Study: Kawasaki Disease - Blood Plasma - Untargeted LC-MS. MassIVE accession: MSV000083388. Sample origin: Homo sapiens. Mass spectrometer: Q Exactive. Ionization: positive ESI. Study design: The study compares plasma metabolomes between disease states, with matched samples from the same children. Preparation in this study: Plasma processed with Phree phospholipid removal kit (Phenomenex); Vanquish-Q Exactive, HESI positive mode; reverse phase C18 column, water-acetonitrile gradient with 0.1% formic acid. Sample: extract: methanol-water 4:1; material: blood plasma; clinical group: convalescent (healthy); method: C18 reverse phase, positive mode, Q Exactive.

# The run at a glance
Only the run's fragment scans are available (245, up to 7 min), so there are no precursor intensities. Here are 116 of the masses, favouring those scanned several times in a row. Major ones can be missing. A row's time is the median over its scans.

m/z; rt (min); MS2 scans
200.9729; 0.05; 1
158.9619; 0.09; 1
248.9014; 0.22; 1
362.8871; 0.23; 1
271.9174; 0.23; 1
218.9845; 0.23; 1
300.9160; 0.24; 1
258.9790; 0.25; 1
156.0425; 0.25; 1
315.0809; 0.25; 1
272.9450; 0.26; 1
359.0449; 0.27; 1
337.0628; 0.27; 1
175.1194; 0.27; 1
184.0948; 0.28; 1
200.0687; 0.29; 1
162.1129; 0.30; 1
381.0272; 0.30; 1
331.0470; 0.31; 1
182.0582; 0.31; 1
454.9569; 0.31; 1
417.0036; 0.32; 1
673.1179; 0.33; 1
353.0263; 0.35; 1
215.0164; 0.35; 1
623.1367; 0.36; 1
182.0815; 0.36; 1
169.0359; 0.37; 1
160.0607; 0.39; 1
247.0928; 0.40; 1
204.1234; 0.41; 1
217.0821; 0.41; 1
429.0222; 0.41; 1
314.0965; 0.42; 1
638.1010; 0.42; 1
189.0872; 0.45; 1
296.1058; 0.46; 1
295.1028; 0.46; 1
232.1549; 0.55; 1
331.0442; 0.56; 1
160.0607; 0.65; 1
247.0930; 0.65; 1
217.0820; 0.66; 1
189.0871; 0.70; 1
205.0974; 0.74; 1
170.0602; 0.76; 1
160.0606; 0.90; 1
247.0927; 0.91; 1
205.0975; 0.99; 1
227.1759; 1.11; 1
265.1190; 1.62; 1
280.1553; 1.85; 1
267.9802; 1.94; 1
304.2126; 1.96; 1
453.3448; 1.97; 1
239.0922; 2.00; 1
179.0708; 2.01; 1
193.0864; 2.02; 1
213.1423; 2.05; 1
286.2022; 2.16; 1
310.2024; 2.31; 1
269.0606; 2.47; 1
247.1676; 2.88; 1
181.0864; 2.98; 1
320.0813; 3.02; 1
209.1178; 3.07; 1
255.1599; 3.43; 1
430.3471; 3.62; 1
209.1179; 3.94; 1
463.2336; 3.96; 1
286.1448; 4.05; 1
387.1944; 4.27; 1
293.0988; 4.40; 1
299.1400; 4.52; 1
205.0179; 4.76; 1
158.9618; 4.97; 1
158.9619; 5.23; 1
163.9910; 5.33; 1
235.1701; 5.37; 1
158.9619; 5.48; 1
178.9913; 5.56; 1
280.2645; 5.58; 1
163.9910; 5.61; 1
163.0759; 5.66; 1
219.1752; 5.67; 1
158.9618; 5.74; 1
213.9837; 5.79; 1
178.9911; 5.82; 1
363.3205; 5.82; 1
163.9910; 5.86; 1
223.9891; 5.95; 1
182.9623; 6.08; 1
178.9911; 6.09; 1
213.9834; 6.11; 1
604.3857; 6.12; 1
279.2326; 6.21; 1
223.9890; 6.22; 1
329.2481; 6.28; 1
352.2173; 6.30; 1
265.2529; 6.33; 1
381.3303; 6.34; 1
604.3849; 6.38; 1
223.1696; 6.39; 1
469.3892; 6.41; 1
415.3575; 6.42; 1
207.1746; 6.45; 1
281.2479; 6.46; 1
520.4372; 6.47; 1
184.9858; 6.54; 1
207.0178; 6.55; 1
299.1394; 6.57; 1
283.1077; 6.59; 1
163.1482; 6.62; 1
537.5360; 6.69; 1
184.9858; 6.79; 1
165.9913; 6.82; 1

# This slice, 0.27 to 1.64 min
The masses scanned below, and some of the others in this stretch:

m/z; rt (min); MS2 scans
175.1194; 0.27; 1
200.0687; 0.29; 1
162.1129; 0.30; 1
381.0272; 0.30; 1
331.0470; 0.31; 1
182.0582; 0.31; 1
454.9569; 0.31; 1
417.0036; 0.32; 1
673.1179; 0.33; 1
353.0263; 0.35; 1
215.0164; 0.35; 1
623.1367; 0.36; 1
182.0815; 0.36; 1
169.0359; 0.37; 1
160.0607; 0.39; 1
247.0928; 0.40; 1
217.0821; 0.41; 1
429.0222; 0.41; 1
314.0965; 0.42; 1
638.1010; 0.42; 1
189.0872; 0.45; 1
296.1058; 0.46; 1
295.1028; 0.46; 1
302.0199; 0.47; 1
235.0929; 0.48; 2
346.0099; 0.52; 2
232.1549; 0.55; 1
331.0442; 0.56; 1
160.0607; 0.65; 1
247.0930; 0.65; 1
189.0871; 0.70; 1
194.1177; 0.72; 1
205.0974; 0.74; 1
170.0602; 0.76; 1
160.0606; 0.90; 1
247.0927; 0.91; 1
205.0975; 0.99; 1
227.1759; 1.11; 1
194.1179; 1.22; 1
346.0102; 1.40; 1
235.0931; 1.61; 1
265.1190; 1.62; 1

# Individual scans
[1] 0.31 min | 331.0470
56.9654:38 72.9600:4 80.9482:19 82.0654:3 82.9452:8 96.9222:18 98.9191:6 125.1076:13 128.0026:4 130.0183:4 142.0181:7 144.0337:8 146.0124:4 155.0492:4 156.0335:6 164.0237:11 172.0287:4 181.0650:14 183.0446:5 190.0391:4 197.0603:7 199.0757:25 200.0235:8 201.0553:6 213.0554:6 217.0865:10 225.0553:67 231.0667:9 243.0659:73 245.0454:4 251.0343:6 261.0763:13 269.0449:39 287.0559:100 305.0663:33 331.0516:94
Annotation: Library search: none. No formula scored well. Losses from the precursor: CO2 to 287.0559. Small ions: 125.1076 C7H13N2+.

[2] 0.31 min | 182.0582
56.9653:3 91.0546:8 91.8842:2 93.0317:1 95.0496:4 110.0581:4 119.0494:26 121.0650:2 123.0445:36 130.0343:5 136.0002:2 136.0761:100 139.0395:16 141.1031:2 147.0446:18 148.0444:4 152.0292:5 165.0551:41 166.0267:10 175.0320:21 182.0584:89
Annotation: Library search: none. No formula scored well. Small ions: 139.0395 C7H7O3+, 123.0445 C7H7O2+, 91.0546 C7H7+.

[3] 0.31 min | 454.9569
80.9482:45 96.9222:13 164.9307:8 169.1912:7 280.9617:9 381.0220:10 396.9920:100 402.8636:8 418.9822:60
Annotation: Reads as inorganic or metal-containing ion.

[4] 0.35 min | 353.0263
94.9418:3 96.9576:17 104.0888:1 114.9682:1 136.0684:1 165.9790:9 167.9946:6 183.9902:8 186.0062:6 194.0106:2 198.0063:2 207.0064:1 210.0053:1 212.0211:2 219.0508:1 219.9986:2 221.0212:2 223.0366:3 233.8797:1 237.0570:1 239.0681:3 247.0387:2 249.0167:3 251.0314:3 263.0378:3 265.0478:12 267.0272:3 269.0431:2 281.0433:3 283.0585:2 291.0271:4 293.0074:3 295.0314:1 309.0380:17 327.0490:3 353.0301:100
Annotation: Probably not a sample metabolite as such: calcium adduct ion, CaC10H14N2O8Na+.

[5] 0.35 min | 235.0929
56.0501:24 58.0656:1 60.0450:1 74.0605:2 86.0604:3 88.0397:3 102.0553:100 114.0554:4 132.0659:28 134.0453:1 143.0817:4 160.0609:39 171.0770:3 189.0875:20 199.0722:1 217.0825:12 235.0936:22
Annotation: [M+H]+ of C8H14N2O6, probably Ethylenediaminetriacetic acid, O=C(O)CNCCN(CC(=O)O)CC(=O)O.
Candidates for C8H14N2O6 [M+H]+, with the chance of each: Ethylenediaminetriacetic acid, O=C(O)CNCCN(CC(=O)O)CC(=O)O 0.71; other 0.29
Fragment ions: 56.0501: C3H6N+ loss of C5H9NO6; 102.0553: C4H8NO2+ (piece *CCNCC(=O)O); 132.0659: C5H10NO3+ loss of C3H5NO3; 160.0609: C6H10NO4+ (piece *CCN(CC(=O)O)CC(=O)O); 189.0875: C7H13N2O4+ loss of CH2O2; 217.0825: C8H13N2O5+ loss of H2O; 235.0936: precursor

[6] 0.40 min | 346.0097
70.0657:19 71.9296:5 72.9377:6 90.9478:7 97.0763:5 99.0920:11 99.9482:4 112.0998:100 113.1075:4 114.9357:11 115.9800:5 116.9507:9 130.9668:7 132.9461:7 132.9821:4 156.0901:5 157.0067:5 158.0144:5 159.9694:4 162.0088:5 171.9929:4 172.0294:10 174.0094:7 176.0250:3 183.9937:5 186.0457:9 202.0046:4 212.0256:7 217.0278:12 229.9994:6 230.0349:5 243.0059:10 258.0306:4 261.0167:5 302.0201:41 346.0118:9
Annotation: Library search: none. No formula scored well. Losses from the precursor: CO2 to 302.0201. Small ions: 99.0920 C5H11N2+, 70.0657 C4H8N+.

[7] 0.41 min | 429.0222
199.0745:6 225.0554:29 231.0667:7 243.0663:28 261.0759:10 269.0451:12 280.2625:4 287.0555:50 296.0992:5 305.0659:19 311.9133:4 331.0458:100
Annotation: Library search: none. Tentative formulas, best first: C16H14O12P+ 0.34. Losses from the precursor: H3PO4 to 331.0458.

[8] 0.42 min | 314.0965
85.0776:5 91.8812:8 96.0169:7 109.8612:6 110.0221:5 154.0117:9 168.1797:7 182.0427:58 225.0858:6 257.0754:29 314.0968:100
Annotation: Likely formula C10H17N3O7 ([M+Na]+, ion C10H17N3NaO7+). Likely class: Carboxylic acids and derivatives. This scan alone may not settle the call.
Candidates for C10H17N3O7 [M+Na]+, with the chance of each: NC(=O)CN(CCN(CC(=O)O)CC(=O)O)CC(=O)O 0.38; O=C(O)CNC(=O)CNCCN(CC(=O)O)CC(=O)O (in silico) 0.03; other 0.59
Fragment ions: 110.0221: C3H5NNaO2+; 154.0117: C4H5NNaO4+ loss of C6H12N2O3; 182.0427: C6H9NNaO4+ loss of C4H8N2O3; 225.0858: C8H14N2NaO4+ loss of C2H3NO3; 257.0754: C8H14N2NaO6+ loss of C2H3NO; 314.0968: precursor

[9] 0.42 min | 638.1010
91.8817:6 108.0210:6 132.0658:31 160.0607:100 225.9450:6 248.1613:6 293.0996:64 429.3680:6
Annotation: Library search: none. Tentative formulas, best first: C18H30N3O18P2+ 0.11. Small ions: 132.0658 C5H10NO3+.

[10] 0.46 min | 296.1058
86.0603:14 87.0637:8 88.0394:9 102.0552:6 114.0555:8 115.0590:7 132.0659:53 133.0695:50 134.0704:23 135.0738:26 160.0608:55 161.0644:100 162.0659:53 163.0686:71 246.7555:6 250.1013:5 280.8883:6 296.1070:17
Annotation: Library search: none. No formula scored well. Small ions: 132.0659 C5H10NO3+, 114.0555 C5H8NO2+, 102.0552 C4H8NO2+, 88.0394 C3H6NO2+, 86.0603 C4H8NO+.

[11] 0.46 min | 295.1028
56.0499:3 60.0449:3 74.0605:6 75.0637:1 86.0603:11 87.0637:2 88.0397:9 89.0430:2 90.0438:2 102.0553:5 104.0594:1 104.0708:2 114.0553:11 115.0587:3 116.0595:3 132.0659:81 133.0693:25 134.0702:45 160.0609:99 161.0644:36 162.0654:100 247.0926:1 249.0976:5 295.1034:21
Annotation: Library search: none. No formula scored well. Small ions: 132.0659 C5H10NO3+, 114.0553 C5H8NO2+, 88.0397 C3H6NO2+, 86.0603 C4H8NO+, 74.0605 C3H8NO+.

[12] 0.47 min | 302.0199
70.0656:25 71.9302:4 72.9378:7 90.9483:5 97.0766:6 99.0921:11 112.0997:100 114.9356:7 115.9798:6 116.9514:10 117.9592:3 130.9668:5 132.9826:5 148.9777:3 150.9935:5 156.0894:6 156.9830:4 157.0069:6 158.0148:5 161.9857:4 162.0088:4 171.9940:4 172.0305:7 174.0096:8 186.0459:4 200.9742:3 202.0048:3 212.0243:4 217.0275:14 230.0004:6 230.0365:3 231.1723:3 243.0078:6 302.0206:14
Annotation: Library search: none. No formula scored well. Small ions: 99.0921 C5H11N2+, 97.0766 C5H9N2+, 70.0656 C4H8N+.

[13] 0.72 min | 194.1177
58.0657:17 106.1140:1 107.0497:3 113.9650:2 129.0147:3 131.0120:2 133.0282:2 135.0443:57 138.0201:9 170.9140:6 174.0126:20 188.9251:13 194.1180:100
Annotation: Likely formula C11H16NO2 ([M]+, ion C11H16NO2+).
Candidates for C11H16NO2 [M]+, with the chance of each: (4-carboxyphenyl)methyl-trimethylazanium, C[N+](C)(C)Cc1ccc(C(=O)O)cc1 0.48; (3-carboxyphenyl)methyl-trimethylazanium, C[N+](C)(C)Cc1cccc(C(=O)O)c1 0.03; other 0.49
Fragment ions: 58.0657: C3H8N+ loss of C8H8O2; 107.0497: C7H7O+ loss of C4H9NO; 135.0443: C8H7O2+ loss of C3H9N; 194.1180: precursor

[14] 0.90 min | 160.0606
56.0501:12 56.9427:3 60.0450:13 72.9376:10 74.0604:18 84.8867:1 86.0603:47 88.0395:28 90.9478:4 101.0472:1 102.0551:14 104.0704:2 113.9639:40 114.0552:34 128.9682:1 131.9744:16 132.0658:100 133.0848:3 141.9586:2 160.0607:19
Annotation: Ion formula probably C6H10NO4+. Possibly formed in the source.
Fragment ions: 56.0501: C3H6N+ loss of C3H4O4; 60.0450: C2H6NO+ loss of C4H4O3; 74.0604: C3H8NO+ loss of C3H2O3; 86.0603: C4H8NO+ loss of C2H2O3; 88.0395: C3H6NO2+ loss of C3H4O2; 102.0551: C4H8NO2+ loss of C2H2O2; 114.0552: C5H8NO2+ loss of CH2O2; 132.0658: C5H10NO3+ loss of CO; 160.0607: precursor

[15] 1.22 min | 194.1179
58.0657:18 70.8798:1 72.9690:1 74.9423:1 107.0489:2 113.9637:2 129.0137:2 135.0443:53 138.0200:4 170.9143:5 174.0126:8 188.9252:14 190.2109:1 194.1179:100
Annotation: Likely formula C11H16NO2 ([M]+, ion C11H16NO2+).
Candidates for C11H16NO2 [M]+, with the chance of each: (4-carboxyphenyl)methyl-trimethylazanium, C[N+](C)(C)Cc1ccc(C(=O)O)cc1 0.48; (3-carboxyphenyl)methyl-trimethylazanium, C[N+](C)(C)Cc1cccc(C(=O)O)c1 0.03; other 0.49
Fragment ions: 58.0657: C3H8N+ loss of C8H8O2; 107.0489: C7H7O+ loss of C4H9NO; 135.0443: C8H7O2+ loss of C3H9N; 194.1179: precursor

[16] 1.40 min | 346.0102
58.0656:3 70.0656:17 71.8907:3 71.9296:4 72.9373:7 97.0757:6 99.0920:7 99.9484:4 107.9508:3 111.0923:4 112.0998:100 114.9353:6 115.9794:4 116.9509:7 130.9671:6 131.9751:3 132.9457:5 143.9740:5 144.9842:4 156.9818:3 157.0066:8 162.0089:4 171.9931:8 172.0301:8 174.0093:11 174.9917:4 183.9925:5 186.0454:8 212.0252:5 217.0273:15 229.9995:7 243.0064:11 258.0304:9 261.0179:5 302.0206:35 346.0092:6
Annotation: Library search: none. No formula scored well. Losses from the precursor: CO2 to 302.0206. Small ions: 99.0920 C5H11N2+, 97.0757 C5H9N2+, 70.0656 C4H8N+.

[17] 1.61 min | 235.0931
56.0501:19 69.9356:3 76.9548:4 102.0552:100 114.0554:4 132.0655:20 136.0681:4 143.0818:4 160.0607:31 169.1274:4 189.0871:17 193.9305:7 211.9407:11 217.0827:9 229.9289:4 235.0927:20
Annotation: [M+H]+ of C8H14N2O6; best candidate, uncertain: Ethylenediaminetriacetic acid, O=C(O)CNCCN(CC(=O)O)CC(=O)O.
Candidates for C8H14N2O6 [M+H]+, with the chance of each: Ethylenediaminetriacetic acid, O=C(O)CNCCN(CC(=O)O)CC(=O)O 0.70; other 0.30
Fragment ions: 56.0501: C3H6N+ loss of C5H9NO6; 102.0552: C4H8NO2+ loss of C4H7NO4; 114.0554: C5H8NO2+ loss of C3H7NO4; 132.0655: C5H10NO3+ loss of C3H5NO3; 143.0818: C6H11N2O2+ loss of C2H4O4; 160.0607: C6H10NO4+ loss of C2H5NO2; 189.0871: C7H13N2O4+ loss of CH2O2; 217.0827: C8H13N2O5+ loss of H2O; 235.0927: precursor

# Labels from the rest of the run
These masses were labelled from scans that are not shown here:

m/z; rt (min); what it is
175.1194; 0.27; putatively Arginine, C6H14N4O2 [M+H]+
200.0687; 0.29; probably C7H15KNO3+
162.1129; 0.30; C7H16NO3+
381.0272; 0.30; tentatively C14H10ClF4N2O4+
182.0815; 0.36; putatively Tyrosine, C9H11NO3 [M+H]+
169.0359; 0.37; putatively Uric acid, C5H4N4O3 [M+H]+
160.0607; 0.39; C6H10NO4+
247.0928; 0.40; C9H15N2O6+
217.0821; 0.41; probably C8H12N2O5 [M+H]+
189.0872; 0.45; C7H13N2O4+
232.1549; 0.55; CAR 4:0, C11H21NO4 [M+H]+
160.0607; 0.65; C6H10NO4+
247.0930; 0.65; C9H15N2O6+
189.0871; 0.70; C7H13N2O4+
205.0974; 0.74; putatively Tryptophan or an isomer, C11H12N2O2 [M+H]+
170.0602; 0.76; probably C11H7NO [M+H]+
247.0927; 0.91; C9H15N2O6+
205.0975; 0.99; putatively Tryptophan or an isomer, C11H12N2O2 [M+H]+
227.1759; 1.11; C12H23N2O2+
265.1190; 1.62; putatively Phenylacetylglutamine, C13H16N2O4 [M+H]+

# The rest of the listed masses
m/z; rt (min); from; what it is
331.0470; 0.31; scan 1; unlabelled
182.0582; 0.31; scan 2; unlabelled
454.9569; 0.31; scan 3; probably an inorganic or metal-containing ion
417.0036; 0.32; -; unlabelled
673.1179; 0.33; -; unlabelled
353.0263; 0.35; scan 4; probably a calcium adduct ion
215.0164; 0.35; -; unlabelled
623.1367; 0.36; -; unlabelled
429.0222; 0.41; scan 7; unlabelled
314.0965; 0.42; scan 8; probably C10H17N3O7 [M+Na]+
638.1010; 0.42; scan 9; unlabelled
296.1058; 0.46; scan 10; unlabelled
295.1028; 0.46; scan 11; unlabelled
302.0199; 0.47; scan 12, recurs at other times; unlabelled (perhaps background, or a peak's tail)
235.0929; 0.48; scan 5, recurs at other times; likely Ethylenediaminetriacetic acid, C8H14N2O6 [M+H]+ (perhaps background, or a peak's tail)
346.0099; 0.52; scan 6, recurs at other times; unlabelled (perhaps background, or a peak's tail)
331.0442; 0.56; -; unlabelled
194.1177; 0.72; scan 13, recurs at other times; probably C11H16NO2 [M]+ (perhaps background, or a peak's tail)
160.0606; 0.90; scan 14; tentatively C6H10NO4+
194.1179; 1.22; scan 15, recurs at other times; probably C11H16NO2 [M]+ (perhaps background, or a peak's tail)
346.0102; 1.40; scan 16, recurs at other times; unlabelled (perhaps background, or a peak's tail)
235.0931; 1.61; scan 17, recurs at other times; tentatively Ethylenediaminetriacetic acid, C8H14N2O6 [M+H]+ (perhaps background, or a peak's tail)